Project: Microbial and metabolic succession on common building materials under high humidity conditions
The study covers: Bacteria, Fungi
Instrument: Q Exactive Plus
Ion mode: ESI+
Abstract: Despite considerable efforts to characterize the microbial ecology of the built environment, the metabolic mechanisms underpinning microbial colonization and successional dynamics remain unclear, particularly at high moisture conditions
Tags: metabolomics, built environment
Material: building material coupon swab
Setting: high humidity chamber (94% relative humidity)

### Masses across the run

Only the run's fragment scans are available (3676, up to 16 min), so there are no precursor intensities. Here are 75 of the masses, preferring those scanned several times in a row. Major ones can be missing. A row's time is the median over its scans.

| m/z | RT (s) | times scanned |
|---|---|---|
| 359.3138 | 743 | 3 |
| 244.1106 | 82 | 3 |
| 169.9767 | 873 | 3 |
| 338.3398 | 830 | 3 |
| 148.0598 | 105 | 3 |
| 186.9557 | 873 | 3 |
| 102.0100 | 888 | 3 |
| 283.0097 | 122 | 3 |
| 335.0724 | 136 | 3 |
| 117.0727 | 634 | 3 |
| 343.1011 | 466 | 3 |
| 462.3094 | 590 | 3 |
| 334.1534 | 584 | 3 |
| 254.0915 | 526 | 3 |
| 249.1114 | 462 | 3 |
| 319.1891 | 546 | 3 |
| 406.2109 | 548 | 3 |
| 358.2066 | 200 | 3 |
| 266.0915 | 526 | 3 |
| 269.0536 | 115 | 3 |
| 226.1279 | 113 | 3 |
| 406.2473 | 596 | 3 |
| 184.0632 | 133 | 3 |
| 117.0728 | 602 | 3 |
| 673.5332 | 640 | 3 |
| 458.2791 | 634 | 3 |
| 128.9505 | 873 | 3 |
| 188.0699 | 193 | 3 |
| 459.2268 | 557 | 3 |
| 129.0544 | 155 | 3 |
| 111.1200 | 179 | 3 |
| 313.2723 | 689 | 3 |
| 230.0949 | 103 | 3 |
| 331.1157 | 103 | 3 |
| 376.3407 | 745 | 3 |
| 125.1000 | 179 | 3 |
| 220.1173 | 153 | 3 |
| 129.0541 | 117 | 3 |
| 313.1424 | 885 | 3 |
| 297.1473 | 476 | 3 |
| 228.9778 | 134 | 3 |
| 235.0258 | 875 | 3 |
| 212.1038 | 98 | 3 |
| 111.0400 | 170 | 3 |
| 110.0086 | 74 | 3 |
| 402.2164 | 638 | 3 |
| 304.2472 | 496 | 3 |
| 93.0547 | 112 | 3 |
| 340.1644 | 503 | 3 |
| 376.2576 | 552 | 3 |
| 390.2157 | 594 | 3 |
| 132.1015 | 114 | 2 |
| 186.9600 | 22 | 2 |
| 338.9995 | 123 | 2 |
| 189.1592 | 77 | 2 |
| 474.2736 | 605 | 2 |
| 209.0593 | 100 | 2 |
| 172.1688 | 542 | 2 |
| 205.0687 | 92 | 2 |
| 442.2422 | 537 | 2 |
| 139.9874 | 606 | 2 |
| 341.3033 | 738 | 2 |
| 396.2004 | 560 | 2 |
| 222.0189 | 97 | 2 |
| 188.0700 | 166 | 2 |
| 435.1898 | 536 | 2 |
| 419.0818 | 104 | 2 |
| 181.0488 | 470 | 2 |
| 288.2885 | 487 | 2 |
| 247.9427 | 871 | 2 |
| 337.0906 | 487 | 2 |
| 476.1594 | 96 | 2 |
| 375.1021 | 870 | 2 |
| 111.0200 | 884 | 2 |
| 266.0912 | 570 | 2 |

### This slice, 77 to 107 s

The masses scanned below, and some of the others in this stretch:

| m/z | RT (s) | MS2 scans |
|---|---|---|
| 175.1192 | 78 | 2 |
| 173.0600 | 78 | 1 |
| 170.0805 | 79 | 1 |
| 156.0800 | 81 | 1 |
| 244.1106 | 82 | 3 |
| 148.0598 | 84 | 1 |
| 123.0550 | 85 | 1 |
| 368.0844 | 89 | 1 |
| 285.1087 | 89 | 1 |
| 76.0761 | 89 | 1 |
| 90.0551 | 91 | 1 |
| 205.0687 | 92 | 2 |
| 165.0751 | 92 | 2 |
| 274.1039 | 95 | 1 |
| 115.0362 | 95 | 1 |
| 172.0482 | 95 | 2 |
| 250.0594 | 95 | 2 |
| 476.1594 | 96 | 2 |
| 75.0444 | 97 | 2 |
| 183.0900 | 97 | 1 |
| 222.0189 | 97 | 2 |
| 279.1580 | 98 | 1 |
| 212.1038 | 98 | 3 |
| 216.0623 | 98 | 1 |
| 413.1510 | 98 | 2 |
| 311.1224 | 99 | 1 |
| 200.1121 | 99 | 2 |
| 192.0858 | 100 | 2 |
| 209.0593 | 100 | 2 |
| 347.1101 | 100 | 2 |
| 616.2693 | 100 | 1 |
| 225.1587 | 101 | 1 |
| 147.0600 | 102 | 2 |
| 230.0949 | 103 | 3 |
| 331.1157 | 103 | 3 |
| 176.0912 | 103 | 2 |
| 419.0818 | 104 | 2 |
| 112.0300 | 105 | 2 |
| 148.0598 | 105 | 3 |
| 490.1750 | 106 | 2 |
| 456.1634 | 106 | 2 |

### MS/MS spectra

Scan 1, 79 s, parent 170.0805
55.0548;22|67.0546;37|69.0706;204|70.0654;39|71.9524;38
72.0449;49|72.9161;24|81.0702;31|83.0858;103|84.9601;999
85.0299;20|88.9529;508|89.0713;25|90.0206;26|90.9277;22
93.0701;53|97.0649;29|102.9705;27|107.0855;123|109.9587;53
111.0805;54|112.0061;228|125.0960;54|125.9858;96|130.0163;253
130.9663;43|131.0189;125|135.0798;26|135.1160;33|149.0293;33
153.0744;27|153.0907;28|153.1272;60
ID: Composition C8H12NO3+; not identified further. A better scan would help confirm this. Some main peaks are unassigned, so the spectrum may be mixed.

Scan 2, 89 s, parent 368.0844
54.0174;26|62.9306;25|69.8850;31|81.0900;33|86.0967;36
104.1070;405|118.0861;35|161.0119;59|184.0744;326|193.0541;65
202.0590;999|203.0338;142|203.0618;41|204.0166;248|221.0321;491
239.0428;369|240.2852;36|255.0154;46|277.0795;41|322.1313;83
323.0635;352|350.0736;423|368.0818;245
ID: Precursor loses H2O to 350.0736, CH3NO to 323.0635, C5H7NO3 to 239.0428. By mass alone: 104.1070 C5H14NO+. Ranked ion formulas (unconfirmed): C12H19ClN3O8+ 0.16; C13H19KN3O7+ 0.12.

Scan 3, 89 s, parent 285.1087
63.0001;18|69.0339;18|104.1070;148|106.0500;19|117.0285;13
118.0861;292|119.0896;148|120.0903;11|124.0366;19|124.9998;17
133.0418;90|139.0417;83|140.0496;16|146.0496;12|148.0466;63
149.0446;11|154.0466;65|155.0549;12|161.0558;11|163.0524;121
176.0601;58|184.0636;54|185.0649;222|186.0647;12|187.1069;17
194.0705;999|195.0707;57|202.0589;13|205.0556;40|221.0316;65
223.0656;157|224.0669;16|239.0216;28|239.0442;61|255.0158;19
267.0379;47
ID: By mass alone: 118.0861 C5H12NO2+, 104.1070 C5H14NO+.

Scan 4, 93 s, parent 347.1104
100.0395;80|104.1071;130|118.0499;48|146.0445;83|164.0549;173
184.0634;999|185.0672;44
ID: By mass alone: 104.1071 C5H14NO+, 100.0395 C4H6NO2+.

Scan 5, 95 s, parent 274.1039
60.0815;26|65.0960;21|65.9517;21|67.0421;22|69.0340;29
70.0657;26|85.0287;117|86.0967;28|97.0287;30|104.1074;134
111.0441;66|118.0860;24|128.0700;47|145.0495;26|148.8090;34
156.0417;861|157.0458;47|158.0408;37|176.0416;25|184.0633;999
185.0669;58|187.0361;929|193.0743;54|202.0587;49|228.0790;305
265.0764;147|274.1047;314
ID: Ion formula probably C13H17NNaO4+. A better scan would help confirm this.
Fragment ions: m/z 85.0287 C4H5O2+ loss of C9H12NNaO2 | m/z 104.1074 C5H14NO+ loss of C8H3NaO3 | m/z 111.0441 C6H7O2+ loss of C7H10NNaO2 | m/z 128.0700 C6H10NO2+ loss of C7H7NaO2 | m/z 156.0417 C8H7NNaO+ loss of C5H10O3 | m/z 187.0361 C9H8NaO3+ loss of C4H9NO | m/z 274.1047 C13H17NNaO4+ (precursor)
Candidates for C13H17NO4 [M+Na]+, with the chance of each: 2-hydroxy-3-methoxy-5-(morpholin-4-ylmethyl)benzaldehyde, COc1cc(CN2CCOCC2)cc(C=O)c1O: 0.12 | none of these: 0.88

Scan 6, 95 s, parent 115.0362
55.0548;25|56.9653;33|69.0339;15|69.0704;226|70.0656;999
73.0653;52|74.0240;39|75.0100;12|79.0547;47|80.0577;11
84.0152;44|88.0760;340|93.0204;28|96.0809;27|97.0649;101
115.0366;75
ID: Unknown.

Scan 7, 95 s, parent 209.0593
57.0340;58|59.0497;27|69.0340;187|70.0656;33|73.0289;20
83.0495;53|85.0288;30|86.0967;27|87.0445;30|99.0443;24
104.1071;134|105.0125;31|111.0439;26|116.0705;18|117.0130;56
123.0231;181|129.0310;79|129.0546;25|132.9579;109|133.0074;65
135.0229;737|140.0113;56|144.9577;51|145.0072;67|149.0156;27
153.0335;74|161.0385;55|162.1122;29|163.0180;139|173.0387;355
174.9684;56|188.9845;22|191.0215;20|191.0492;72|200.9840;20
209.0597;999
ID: Precursor loses 2 H2O to 173.0387, C2H6O to 163.0180. By mass alone: 83.0495 C5H7O+, 69.0340 C4H5O+, 57.0340 C3H5O+. Ranked ion formulas (unconfirmed): C6H13N2O4S+ 0.11.

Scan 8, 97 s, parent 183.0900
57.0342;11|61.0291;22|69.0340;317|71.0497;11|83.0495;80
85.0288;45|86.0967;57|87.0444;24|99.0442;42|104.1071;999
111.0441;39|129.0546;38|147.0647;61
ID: By mass alone: 104.1071 C5H14NO+, 86.0967 C5H12N+.

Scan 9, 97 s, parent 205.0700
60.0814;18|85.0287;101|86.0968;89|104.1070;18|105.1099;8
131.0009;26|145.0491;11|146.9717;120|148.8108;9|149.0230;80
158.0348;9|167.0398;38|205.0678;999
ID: By mass alone: 85.0287 C4H5O2+.

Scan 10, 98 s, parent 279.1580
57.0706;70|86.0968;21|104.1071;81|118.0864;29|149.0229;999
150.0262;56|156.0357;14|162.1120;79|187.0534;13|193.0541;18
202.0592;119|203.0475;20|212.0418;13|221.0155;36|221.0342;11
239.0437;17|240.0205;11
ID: Ion C16H23O4+, likely [M+H]+ of C16H22O4; structure open. Likely class: Benzene and substituted derivatives. A better scan would help confirm this.
Fragment ions: m/z 57.0706 C4H9+ | m/z 149.0229 C8H5O3+ loss of C8H18O

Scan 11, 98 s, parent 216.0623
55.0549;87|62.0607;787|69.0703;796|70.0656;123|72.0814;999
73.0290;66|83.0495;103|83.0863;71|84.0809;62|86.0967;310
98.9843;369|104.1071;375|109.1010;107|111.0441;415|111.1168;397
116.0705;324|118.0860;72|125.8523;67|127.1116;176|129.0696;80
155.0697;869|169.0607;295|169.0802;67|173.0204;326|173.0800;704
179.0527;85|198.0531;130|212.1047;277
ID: [M+H]+ of C5H14NO6P, probably glycerol-3-phosphoethanolamine, NCCOP(=O)(O)OCC(O)CO.
Fragment ions: m/z 55.0549 C4H7+ | m/z 62.0607 C2H8NO+ loss of C3H7O5P | m/z 69.0703 C5H9+ | m/z 70.0656 C4H8N+ | m/z 72.0814 C4H10N+ loss of CH5O6P | m/z 73.0290 C3H5O2+ | m/z 83.0495 C5H7O+ | m/z 84.0809 C5H10N+ | m/z 86.0967 C5H12N+ loss of H3O6P | m/z 98.9843 H4O4P+ loss of C5H11NO2 | m/z 104.1071 C5H14NO+ loss of HO5P | m/z 116.0705 C5H10NO2+ | m/z 118.0860 C5H12NO2+ loss of H3PO4 | m/z 173.0204 C3H10O6P+ loss of C2H5N | m/z 198.0531 C5H13NO5P+ loss of H2O
Candidates for C5H14NO6P [M+H]+, with the chance of each: glycerol-3-phosphoethanolamine, NCCOP(=O)(O)OCC(O)CO: 0.83 | none of these: 0.17

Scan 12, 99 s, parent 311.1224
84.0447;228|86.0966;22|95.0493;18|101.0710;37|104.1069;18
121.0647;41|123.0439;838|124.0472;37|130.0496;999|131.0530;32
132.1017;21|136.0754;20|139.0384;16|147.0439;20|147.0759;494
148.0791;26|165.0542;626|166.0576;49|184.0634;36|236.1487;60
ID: Ion C14H19N2O6+, likely [M+H]+ of C14H18N2O6; structure open. Likely class: Phenylpropanoic acids.
Fragment ions: m/z 84.0447 C4H6NO+ | m/z 121.0647 C8H9O+ loss of C6H10N2O5 | m/z 123.0439 C7H7O2+ loss of C7H12N2O4 | m/z 130.0496 C5H8NO3+ loss of C9H11NO3 | m/z 147.0759 C5H11N2O3+ loss of C9H8O3 | m/z 165.0542 C9H9O3+ loss of C5H10N2O3
Candidates for C14H18N2O6 [M+H]+, with the chance of each: NC(CCC(=O)NC(CC(=O)O)c1ccc(O)cc1)C(=O)O (in silico): 0.14 | none of these: 0.86

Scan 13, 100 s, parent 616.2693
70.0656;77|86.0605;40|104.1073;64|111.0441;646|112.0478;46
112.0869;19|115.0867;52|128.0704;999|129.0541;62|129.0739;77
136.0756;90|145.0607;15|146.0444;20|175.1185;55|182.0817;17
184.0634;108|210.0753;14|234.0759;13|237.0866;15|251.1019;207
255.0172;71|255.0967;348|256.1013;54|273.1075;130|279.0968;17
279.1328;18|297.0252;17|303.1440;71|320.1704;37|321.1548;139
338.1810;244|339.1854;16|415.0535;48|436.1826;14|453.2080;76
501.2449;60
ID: Ion C28H38N7O9+, likely [M+H]+ of C28H37N7O9; structure open. Likely class: Polypeptides.
Fragment ions: m/z 70.0656 C4H8N+ | m/z 86.0605 C4H8NO+ | m/z 104.1073 C5H14NO+ | m/z 111.0441 C6H7O2+ | m/z 115.0867 C5H11N2O+ | m/z 128.0704 C6H10NO2+ | m/z 129.0541 C6H9O3+ | m/z 136.0756 C8H10NO+ | m/z 175.1185 C6H15N4O2+ | m/z 184.0634 C11H8N2O+• | m/z 251.1019 C12H15N2O4+ | m/z 255.0967 C11H15N2O5+ | m/z 273.1075 C11H17N2O6+ | m/z 415.0535 C17H11N4O9+ | m/z 453.2080 C19H29N6O7+ loss of C9H9NO2 | m/z 501.2449 C24H33N6O6+ loss of C4H5NO3

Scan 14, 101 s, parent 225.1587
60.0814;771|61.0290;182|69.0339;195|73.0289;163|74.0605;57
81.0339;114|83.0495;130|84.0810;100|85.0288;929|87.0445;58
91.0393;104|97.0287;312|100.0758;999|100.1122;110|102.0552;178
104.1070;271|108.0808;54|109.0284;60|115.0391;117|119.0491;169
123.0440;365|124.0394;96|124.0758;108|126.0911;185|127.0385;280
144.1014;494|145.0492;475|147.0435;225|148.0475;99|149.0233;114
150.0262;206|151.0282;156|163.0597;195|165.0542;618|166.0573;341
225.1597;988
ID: By mass alone: 124.0758 C7H10NO+, 108.0808 C7H10N+, 104.1070 C5H14NO+, 102.0552 C4H8NO2+, 100.1122 C6H14N+, 97.0287 C5H5O2+, 87.0445 C4H7O2+, 85.0288 C4H5O2+, 84.0810 C5H10N+, 83.0495 C5H7O+, 81.0339 C5H5O+, 74.0605 C3H8NO+, 73.0289 C3H5O2+, 69.0339 C4H5O+, 61.0290 C2H5O2+, 60.0814 C3H10N+. Ranked ion formulas (unconfirmed): C12H21N2O2+ 0.20.

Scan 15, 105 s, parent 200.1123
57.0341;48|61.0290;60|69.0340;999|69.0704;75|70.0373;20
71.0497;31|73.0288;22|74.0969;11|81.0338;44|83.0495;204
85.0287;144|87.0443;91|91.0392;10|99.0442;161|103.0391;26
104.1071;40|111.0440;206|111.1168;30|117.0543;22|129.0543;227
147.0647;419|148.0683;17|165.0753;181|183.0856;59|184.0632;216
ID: C6H14O6, [M+NH4]+: Mannitol or an isomer (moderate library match). OCC(O)C(O)C(O)C(O)CO. (Organic oxygen compounds / Organooxygen compounds).
Fragment ions: m/z 57.0341 C3H5O+ | m/z 61.0290 C2H5O2+ | m/z 69.0340 C4H5O+ | m/z 71.0497 C4H7O+ | m/z 73.0288 C3H5O2+ | m/z 81.0338 C5H5O+ | m/z 83.0495 C5H7O+ | m/z 85.0287 C4H5O2+ | m/z 87.0443 C4H7O2+ | m/z 91.0392 C3H7O3+ | m/z 99.0442 C5H7O2+ | m/z 103.0391 C4H7O3+ | m/z 111.0440 C6H7O2+ | m/z 117.0543 C5H9O3+ | m/z 129.0543 C6H9O3+ | m/z 147.0647 C6H11O4+ loss of 2 H2O + NH3 | m/z 165.0753 C6H13O5+ loss of H2O + NH3 | m/z 183.0856 C6H15O6+ loss of NH3

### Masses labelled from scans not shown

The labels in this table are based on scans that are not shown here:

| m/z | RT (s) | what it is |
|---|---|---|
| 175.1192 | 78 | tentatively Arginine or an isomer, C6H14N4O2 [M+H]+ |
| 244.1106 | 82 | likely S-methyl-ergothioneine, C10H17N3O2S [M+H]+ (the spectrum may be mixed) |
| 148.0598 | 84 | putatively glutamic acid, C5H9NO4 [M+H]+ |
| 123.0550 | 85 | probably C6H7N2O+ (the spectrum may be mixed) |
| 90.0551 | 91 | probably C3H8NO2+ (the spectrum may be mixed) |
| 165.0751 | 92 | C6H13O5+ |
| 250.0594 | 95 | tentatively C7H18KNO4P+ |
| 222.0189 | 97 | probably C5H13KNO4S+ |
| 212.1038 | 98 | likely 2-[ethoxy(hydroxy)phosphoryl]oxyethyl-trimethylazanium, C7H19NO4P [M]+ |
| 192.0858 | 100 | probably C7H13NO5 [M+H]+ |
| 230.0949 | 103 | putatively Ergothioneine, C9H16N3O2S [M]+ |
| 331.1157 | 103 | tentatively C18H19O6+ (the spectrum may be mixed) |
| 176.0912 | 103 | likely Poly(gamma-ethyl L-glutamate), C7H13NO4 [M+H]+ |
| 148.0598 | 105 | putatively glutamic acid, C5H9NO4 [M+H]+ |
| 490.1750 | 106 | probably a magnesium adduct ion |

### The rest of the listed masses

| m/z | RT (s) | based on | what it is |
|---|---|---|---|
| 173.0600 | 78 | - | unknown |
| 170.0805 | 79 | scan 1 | probably C8H12NO3+ (the spectrum may be mixed) |
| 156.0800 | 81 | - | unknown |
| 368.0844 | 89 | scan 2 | unknown |
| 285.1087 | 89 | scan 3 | unknown |
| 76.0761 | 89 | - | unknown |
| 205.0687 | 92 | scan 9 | unknown |
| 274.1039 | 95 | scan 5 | tentatively C13H17NNaO4+ |
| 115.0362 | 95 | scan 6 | unknown |
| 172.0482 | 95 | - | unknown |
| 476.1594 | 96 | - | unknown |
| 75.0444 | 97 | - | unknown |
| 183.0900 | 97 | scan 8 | unknown |
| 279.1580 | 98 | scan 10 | probably C16H22O4 [M+H]+ |
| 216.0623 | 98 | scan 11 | likely glycerol-3-phosphoethanolamine, C5H14NO6P [M+H]+ |
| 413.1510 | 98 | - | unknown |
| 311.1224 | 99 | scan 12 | probably C14H18N2O6 [M+H]+ |
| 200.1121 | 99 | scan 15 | tentatively Mannitol or an isomer, C6H14O6 [M+NH4]+ |
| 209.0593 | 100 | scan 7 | unknown |
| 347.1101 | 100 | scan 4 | unknown |
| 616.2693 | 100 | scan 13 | probably C28H37N7O9 [M+H]+ |
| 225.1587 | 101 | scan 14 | unknown |
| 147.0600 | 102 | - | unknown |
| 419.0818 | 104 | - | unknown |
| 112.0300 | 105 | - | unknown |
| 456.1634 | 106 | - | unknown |